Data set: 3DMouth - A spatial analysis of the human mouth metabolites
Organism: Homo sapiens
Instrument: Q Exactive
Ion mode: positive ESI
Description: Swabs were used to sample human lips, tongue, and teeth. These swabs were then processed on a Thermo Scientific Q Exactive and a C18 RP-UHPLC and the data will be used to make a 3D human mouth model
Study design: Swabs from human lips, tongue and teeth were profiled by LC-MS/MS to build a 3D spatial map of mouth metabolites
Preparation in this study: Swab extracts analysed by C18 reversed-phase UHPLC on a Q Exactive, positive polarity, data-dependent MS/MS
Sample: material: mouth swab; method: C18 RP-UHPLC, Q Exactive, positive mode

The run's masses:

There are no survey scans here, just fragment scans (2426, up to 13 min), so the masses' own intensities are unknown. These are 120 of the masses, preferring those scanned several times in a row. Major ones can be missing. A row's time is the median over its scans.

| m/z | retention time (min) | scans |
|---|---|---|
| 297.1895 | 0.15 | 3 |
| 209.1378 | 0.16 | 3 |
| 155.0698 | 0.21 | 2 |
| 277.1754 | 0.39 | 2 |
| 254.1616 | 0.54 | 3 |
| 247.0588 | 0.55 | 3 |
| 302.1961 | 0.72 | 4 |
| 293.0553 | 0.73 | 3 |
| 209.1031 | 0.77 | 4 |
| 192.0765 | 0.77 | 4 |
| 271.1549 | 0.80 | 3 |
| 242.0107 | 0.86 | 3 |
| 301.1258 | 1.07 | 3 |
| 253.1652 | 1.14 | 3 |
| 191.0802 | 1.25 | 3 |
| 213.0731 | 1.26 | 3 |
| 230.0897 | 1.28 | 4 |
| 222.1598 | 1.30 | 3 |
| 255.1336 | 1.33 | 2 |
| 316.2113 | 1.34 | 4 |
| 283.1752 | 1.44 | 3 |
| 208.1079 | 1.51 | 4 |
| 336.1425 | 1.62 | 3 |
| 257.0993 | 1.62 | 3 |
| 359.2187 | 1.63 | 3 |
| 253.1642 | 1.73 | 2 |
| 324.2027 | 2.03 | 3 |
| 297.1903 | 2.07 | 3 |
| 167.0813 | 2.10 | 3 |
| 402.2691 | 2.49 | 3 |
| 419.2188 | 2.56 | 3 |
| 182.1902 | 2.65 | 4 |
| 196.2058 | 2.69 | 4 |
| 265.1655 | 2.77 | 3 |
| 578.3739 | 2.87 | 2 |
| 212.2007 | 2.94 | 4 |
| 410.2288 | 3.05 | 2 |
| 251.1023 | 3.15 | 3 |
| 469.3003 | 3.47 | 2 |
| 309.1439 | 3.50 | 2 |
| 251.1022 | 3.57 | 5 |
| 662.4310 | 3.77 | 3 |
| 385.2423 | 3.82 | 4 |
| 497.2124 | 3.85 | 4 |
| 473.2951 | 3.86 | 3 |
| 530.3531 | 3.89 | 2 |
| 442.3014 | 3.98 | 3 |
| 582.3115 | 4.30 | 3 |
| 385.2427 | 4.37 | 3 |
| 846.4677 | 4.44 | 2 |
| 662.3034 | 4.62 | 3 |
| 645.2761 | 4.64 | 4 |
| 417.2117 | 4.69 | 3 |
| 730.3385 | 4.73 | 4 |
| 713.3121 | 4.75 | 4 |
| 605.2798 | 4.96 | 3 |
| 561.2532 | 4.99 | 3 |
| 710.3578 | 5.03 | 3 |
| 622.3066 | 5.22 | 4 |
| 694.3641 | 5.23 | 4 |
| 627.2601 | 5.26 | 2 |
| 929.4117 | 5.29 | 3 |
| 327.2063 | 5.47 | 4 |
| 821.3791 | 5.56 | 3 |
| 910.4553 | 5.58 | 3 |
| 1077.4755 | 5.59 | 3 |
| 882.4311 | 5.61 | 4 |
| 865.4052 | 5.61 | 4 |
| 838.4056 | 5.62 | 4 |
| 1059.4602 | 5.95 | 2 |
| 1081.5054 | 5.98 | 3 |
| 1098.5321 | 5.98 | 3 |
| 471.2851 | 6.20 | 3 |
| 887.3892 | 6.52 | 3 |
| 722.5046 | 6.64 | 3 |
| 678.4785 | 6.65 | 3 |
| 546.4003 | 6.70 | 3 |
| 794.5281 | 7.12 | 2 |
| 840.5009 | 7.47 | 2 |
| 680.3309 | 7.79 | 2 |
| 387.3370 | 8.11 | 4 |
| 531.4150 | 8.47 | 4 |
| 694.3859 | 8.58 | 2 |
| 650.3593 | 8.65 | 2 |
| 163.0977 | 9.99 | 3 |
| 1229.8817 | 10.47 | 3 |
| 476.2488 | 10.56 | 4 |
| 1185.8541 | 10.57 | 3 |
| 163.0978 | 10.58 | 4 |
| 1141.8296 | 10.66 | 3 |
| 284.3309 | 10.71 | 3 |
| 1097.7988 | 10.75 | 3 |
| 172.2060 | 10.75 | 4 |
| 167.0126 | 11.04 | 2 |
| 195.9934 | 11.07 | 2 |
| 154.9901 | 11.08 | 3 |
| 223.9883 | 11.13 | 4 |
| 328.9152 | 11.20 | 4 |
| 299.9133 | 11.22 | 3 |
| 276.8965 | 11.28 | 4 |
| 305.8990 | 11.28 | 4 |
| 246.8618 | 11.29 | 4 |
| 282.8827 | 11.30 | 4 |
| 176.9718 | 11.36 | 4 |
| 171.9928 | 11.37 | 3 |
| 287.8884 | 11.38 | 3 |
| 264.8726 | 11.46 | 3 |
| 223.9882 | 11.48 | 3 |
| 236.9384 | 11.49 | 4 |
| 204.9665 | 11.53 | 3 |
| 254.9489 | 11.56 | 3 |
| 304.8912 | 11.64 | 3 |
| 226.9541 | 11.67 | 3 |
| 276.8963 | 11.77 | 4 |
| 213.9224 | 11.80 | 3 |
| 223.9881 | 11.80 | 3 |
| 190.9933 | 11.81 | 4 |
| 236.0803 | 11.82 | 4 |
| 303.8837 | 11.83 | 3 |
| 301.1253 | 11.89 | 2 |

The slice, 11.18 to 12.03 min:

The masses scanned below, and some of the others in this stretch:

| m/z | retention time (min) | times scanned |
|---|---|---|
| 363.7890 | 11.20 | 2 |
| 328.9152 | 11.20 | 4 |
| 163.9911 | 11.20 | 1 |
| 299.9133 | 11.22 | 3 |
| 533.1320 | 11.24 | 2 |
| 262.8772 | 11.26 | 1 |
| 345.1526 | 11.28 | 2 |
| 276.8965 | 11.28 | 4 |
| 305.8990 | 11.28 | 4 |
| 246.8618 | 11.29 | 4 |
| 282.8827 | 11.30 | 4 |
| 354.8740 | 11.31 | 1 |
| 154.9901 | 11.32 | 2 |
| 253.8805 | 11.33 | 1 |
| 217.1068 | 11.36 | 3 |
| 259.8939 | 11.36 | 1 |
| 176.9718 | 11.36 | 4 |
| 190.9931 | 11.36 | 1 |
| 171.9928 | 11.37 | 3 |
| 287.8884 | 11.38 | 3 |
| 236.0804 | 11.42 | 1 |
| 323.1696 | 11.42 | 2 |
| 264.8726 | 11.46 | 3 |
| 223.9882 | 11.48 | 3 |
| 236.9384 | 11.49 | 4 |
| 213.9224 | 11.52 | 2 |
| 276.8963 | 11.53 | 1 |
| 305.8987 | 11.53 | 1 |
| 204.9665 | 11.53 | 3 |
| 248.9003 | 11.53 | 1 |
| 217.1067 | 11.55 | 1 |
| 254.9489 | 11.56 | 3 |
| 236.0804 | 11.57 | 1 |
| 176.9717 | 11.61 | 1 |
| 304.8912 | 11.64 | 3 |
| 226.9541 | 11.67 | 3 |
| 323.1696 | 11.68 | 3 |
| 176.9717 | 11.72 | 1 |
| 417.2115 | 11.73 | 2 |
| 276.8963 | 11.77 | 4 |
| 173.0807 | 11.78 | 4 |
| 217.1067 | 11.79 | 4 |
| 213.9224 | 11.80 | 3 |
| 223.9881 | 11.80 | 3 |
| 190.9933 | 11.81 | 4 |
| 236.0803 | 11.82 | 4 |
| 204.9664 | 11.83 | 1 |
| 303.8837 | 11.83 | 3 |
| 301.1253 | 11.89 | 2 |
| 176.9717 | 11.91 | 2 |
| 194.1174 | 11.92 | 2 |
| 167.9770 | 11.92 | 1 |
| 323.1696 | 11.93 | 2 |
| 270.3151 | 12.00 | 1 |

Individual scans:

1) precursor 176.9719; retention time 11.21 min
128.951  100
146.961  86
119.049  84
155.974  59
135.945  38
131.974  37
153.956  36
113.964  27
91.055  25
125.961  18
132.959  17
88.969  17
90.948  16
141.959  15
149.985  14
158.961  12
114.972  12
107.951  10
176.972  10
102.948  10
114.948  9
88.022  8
Reads as inorganic or metal-containing ion.

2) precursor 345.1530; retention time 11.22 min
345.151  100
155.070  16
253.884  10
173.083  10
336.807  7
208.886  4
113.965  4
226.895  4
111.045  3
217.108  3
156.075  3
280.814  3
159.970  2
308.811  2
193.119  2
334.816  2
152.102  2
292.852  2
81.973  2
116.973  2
Ion formula probably C16H25O8+. This ion alone may not settle the call.

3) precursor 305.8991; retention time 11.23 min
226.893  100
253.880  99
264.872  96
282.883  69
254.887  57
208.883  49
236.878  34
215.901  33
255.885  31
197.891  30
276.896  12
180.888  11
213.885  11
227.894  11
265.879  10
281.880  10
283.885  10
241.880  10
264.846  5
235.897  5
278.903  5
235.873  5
Reads as inorganic or metal-containing ion.

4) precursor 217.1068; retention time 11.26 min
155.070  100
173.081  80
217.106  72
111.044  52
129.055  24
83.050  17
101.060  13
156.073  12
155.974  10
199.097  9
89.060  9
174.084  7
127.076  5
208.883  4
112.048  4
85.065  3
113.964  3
Ion formula C10H17O5+; adduct and structure open.
Peaks: 83.050 C5H7O+; 89.060 C4H9O2+; 101.060 C5H9O2+; 111.044 C6H7O2+; 127.076 C7H11O2+; 129.055 C6H9O3+; 199.097 C10H15O4+; 217.106 C10H17O5+ (precursor)

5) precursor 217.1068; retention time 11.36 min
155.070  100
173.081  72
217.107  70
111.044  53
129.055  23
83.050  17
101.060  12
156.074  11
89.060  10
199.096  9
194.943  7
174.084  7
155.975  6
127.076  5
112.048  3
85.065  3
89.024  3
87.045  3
Ion formula C10H17O5+; adduct and structure open.
Peaks: 83.050 C5H7O+; 89.060 C4H9O2+; 101.060 C5H9O2+; 111.044 C6H7O2+; 127.076 C7H11O2+; 129.055 C6H9O3+; 199.096 C10H15O4+; 217.107 C10H17O5+ (precursor)

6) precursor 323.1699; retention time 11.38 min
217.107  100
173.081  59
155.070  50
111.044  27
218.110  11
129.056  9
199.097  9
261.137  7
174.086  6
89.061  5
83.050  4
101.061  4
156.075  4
Ion formula C14H27O8+; adduct and structure open. Likely class: Fatty Acyls.
Peaks: 83.050 C5H7O+; 89.061 C4H9O2+; 101.061 C5H9O2+; 111.044 C6H7O2+; 129.056 C6H9O3+; 217.107 C10H17O5+

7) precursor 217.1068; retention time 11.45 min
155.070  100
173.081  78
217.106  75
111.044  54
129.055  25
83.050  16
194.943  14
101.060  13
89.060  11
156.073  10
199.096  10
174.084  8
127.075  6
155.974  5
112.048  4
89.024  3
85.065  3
Ion formula C10H17O5+; adduct and structure open.
Peaks: 83.050 C5H7O+; 89.060 C4H9O2+; 101.060 C5H9O2+; 111.044 C6H7O2+; 127.075 C7H11O2+; 129.055 C6H9O3+; 199.096 C10H15O4+; 217.106 C10H17O5+ (precursor)

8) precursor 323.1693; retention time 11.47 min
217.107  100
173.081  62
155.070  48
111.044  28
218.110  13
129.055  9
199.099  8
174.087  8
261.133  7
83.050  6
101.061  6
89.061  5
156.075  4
Ion formula C14H27O8+; adduct and structure open. Likely class: Fatty Acyls.
Peaks: 83.050 C5H7O+; 89.061 C4H9O2+; 101.061 C5H9O2+; 111.044 C6H7O2+; 129.055 C6H9O3+; 217.107 C10H17O5+; 261.133 C12H21O6+

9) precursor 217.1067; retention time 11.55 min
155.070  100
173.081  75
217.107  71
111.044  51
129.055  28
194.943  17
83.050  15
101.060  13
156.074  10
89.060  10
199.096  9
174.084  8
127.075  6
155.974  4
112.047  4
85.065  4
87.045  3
Ion formula C10H17O5+; adduct and structure open.
Peaks: 83.050 C5H7O+; 89.060 C4H9O2+; 101.060 C5H9O2+; 111.044 C6H7O2+; 127.075 C7H11O2+; 129.055 C6H9O3+; 199.096 C10H15O4+; 217.107 C10H17O5+ (precursor)

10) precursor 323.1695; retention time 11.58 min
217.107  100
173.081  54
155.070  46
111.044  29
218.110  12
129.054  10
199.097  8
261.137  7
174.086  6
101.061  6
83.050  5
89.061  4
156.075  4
Ion formula C14H27O8+; adduct and structure open. Likely class: Fatty Acyls.
Peaks: 83.050 C5H7O+; 89.061 C4H9O2+; 101.061 C5H9O2+; 111.044 C6H7O2+; 129.054 C6H9O3+; 217.107 C10H17O5+; 261.137 C12H21O6+

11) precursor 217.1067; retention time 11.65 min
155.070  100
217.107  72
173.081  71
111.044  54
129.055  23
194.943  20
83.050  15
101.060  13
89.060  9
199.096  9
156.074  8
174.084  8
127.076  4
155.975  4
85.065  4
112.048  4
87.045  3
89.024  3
Ion formula C10H17O5+; adduct and structure open. May be an in-source fragment.
Peaks: 83.050 C5H7O+; 89.060 C4H9O2+; 101.060 C5H9O2+; 111.044 C6H7O2+; 129.055 C6H9O3+; 199.096 C10H15O4+; 217.107 C10H17O5+ (precursor)

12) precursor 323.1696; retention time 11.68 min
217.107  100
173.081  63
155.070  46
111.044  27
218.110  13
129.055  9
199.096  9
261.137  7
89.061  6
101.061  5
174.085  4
Ion formula C14H27O8+; adduct and structure open. Likely class: Fatty Acyls.
Peaks: 89.061 C4H9O2+; 101.061 C5H9O2+; 111.044 C6H7O2+; 129.055 C6H9O3+; 217.107 C10H17O5+; 261.137 C12H21O6+

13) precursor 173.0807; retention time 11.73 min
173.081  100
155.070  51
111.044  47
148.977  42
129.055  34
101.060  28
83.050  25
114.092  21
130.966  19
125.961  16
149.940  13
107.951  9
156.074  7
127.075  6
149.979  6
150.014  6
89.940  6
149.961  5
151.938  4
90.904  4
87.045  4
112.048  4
Ion formula C8H13O4+; adduct and structure open. May be an in-source fragment.
Peaks: 83.050 C5H7O+; 87.045 C4H7O2+; 101.060 C5H9O2+; 111.044 C6H7O2+; 127.075 C7H11O2+; 129.055 C6H9O3+

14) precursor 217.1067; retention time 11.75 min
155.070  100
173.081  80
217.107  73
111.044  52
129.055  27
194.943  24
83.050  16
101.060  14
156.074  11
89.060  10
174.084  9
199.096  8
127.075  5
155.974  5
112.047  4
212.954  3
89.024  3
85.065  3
Ion formula C10H17O5+; adduct and structure open.
Peaks: 83.050 C5H7O+; 89.060 C4H9O2+; 101.060 C5H9O2+; 111.044 C6H7O2+; 127.075 C7H11O2+; 129.055 C6H9O3+; 199.096 C10H15O4+; 217.107 C10H17O5+ (precursor)

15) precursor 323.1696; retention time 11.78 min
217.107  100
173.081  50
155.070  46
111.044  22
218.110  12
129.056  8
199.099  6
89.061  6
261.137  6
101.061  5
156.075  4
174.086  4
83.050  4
Ion formula C14H27O8+; adduct and structure open. Likely class: Fatty Acyls.
Peaks: 89.061 C4H9O2+; 101.061 C5H9O2+; 111.044 C6H7O2+; 129.056 C6H9O3+; 217.107 C10H17O5+; 261.137 C12H21O6+

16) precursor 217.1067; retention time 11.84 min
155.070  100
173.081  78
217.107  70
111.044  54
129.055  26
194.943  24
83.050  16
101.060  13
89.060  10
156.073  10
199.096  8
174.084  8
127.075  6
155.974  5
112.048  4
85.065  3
Ion formula C10H17O5+; adduct and structure open. May be an in-source fragment.
Peaks: 83.050 C5H7O+; 89.060 C4H9O2+; 101.060 C5H9O2+; 111.044 C6H7O2+; 127.075 C7H11O2+; 129.055 C6H9O3+; 199.096 C10H15O4+; 217.107 C10H17O5+ (precursor)

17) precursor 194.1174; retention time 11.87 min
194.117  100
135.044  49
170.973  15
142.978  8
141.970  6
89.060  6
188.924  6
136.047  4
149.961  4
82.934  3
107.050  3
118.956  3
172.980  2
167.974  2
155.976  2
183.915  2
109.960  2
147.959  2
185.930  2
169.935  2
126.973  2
Ion formula C11H16NO2+; adduct and structure open.
Peaks: 107.050 C7H7O+; 135.044 C8H7O2+; 194.117 C11H16NO2+ (precursor)

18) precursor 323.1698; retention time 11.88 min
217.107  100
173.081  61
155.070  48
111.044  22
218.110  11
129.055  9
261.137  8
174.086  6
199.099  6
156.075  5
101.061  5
Ion formula C14H27O8+; adduct and structure open. Likely class: Fatty Acyls.
Peaks: 101.061 C5H9O2+; 111.044 C6H7O2+; 129.055 C6H9O3+; 217.107 C10H17O5+; 261.137 C12H21O6+

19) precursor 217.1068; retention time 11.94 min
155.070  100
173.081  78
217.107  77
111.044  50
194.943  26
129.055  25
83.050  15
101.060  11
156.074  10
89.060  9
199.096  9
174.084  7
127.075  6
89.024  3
Ion formula C10H17O5+; adduct and structure open.
Peaks: 83.050 C5H7O+; 89.060 C4H9O2+; 101.060 C5H9O2+; 111.044 C6H7O2+; 127.075 C7H11O2+; 129.055 C6H9O3+; 199.096 C10H15O4+; 217.107 C10H17O5+ (precursor)

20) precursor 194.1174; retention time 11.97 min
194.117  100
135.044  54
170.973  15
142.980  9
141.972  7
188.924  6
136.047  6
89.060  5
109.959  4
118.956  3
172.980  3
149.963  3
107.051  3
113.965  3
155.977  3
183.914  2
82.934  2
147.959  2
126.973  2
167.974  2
Ion formula C11H16NO2+; adduct and structure open.
Peaks: 107.051 C7H7O+; 135.044 C8H7O2+; 194.117 C11H16NO2+ (precursor)

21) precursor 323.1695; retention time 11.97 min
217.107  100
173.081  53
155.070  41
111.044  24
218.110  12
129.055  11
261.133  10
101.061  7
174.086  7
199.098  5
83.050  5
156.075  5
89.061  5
Ion formula C14H27O8+; adduct and structure open. Likely class: Fatty Acyls.
Peaks: 83.050 C5H7O+; 89.061 C4H9O2+; 101.061 C5H9O2+; 111.044 C6H7O2+; 129.055 C6H9O3+; 217.107 C10H17O5+; 261.133 C12H21O6+

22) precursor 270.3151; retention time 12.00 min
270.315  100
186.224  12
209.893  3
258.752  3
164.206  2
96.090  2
Ion formula C18H40N+; adduct and structure open. Likely class: Organonitrogen compounds.
Peaks: 186.224 C12H28N+; 270.315 C18H40N+ (precursor)

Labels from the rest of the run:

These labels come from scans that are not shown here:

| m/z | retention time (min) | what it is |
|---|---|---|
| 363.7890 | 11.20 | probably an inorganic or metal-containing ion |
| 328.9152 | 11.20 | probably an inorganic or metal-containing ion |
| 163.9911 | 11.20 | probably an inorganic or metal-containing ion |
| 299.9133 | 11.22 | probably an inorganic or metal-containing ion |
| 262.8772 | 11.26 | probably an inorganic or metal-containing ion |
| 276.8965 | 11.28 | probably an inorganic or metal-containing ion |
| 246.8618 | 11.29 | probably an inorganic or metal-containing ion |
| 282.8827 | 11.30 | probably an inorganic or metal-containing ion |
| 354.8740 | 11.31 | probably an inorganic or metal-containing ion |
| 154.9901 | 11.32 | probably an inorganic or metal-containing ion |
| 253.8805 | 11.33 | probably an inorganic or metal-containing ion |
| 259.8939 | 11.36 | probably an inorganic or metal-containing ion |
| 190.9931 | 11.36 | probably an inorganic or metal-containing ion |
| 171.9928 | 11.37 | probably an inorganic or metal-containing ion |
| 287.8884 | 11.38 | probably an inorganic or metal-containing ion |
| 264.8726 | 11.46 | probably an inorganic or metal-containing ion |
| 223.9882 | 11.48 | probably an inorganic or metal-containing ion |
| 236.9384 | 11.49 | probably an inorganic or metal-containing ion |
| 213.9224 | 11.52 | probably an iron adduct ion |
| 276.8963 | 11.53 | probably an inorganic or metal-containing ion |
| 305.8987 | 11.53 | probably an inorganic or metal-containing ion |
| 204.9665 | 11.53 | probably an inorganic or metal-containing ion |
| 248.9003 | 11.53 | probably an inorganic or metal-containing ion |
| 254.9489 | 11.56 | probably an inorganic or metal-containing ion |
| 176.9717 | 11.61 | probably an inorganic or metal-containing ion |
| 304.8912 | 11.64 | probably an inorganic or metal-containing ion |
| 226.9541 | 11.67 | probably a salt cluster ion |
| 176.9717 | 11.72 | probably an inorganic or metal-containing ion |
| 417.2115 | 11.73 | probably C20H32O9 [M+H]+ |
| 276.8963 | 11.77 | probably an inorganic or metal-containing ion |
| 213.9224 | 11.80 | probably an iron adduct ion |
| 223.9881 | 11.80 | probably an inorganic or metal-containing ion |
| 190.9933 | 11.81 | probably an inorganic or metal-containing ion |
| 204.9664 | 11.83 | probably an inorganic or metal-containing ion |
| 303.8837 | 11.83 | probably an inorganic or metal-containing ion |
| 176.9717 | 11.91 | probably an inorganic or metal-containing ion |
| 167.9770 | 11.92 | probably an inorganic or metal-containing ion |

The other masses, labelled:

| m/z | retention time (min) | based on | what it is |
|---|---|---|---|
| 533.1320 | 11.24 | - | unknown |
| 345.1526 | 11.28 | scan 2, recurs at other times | tentatively C16H25O8+ (perhaps background, or a peak's tail) |
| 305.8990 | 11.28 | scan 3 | probably an inorganic or metal-containing ion |
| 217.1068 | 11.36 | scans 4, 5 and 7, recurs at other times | C10H17O5+ (perhaps background, or a peak's tail) |
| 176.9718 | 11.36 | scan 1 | probably an inorganic or metal-containing ion |
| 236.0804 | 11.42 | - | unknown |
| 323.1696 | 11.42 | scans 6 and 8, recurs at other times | C14H27O8+ (perhaps background, or a peak's tail) |
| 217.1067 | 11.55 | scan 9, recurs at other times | C10H17O5+ (perhaps background, or a peak's tail) |
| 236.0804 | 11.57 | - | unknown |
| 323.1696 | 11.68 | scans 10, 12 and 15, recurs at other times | C14H27O8+ (perhaps background, or a peak's tail) |
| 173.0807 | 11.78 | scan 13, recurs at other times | C8H13O4+ (perhaps background, or a peak's tail) |
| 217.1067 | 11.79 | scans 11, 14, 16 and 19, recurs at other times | C10H17O5+ (perhaps background, or a peak's tail) |
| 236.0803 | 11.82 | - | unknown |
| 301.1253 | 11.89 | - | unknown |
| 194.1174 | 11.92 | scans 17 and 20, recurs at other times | C11H16NO2+ (perhaps background, or a peak's tail) |
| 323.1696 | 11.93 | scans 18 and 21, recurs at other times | C14H27O8+ (perhaps background, or a peak's tail) |
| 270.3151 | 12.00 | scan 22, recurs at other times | C18H40N+ (perhaps background, or a peak's tail) |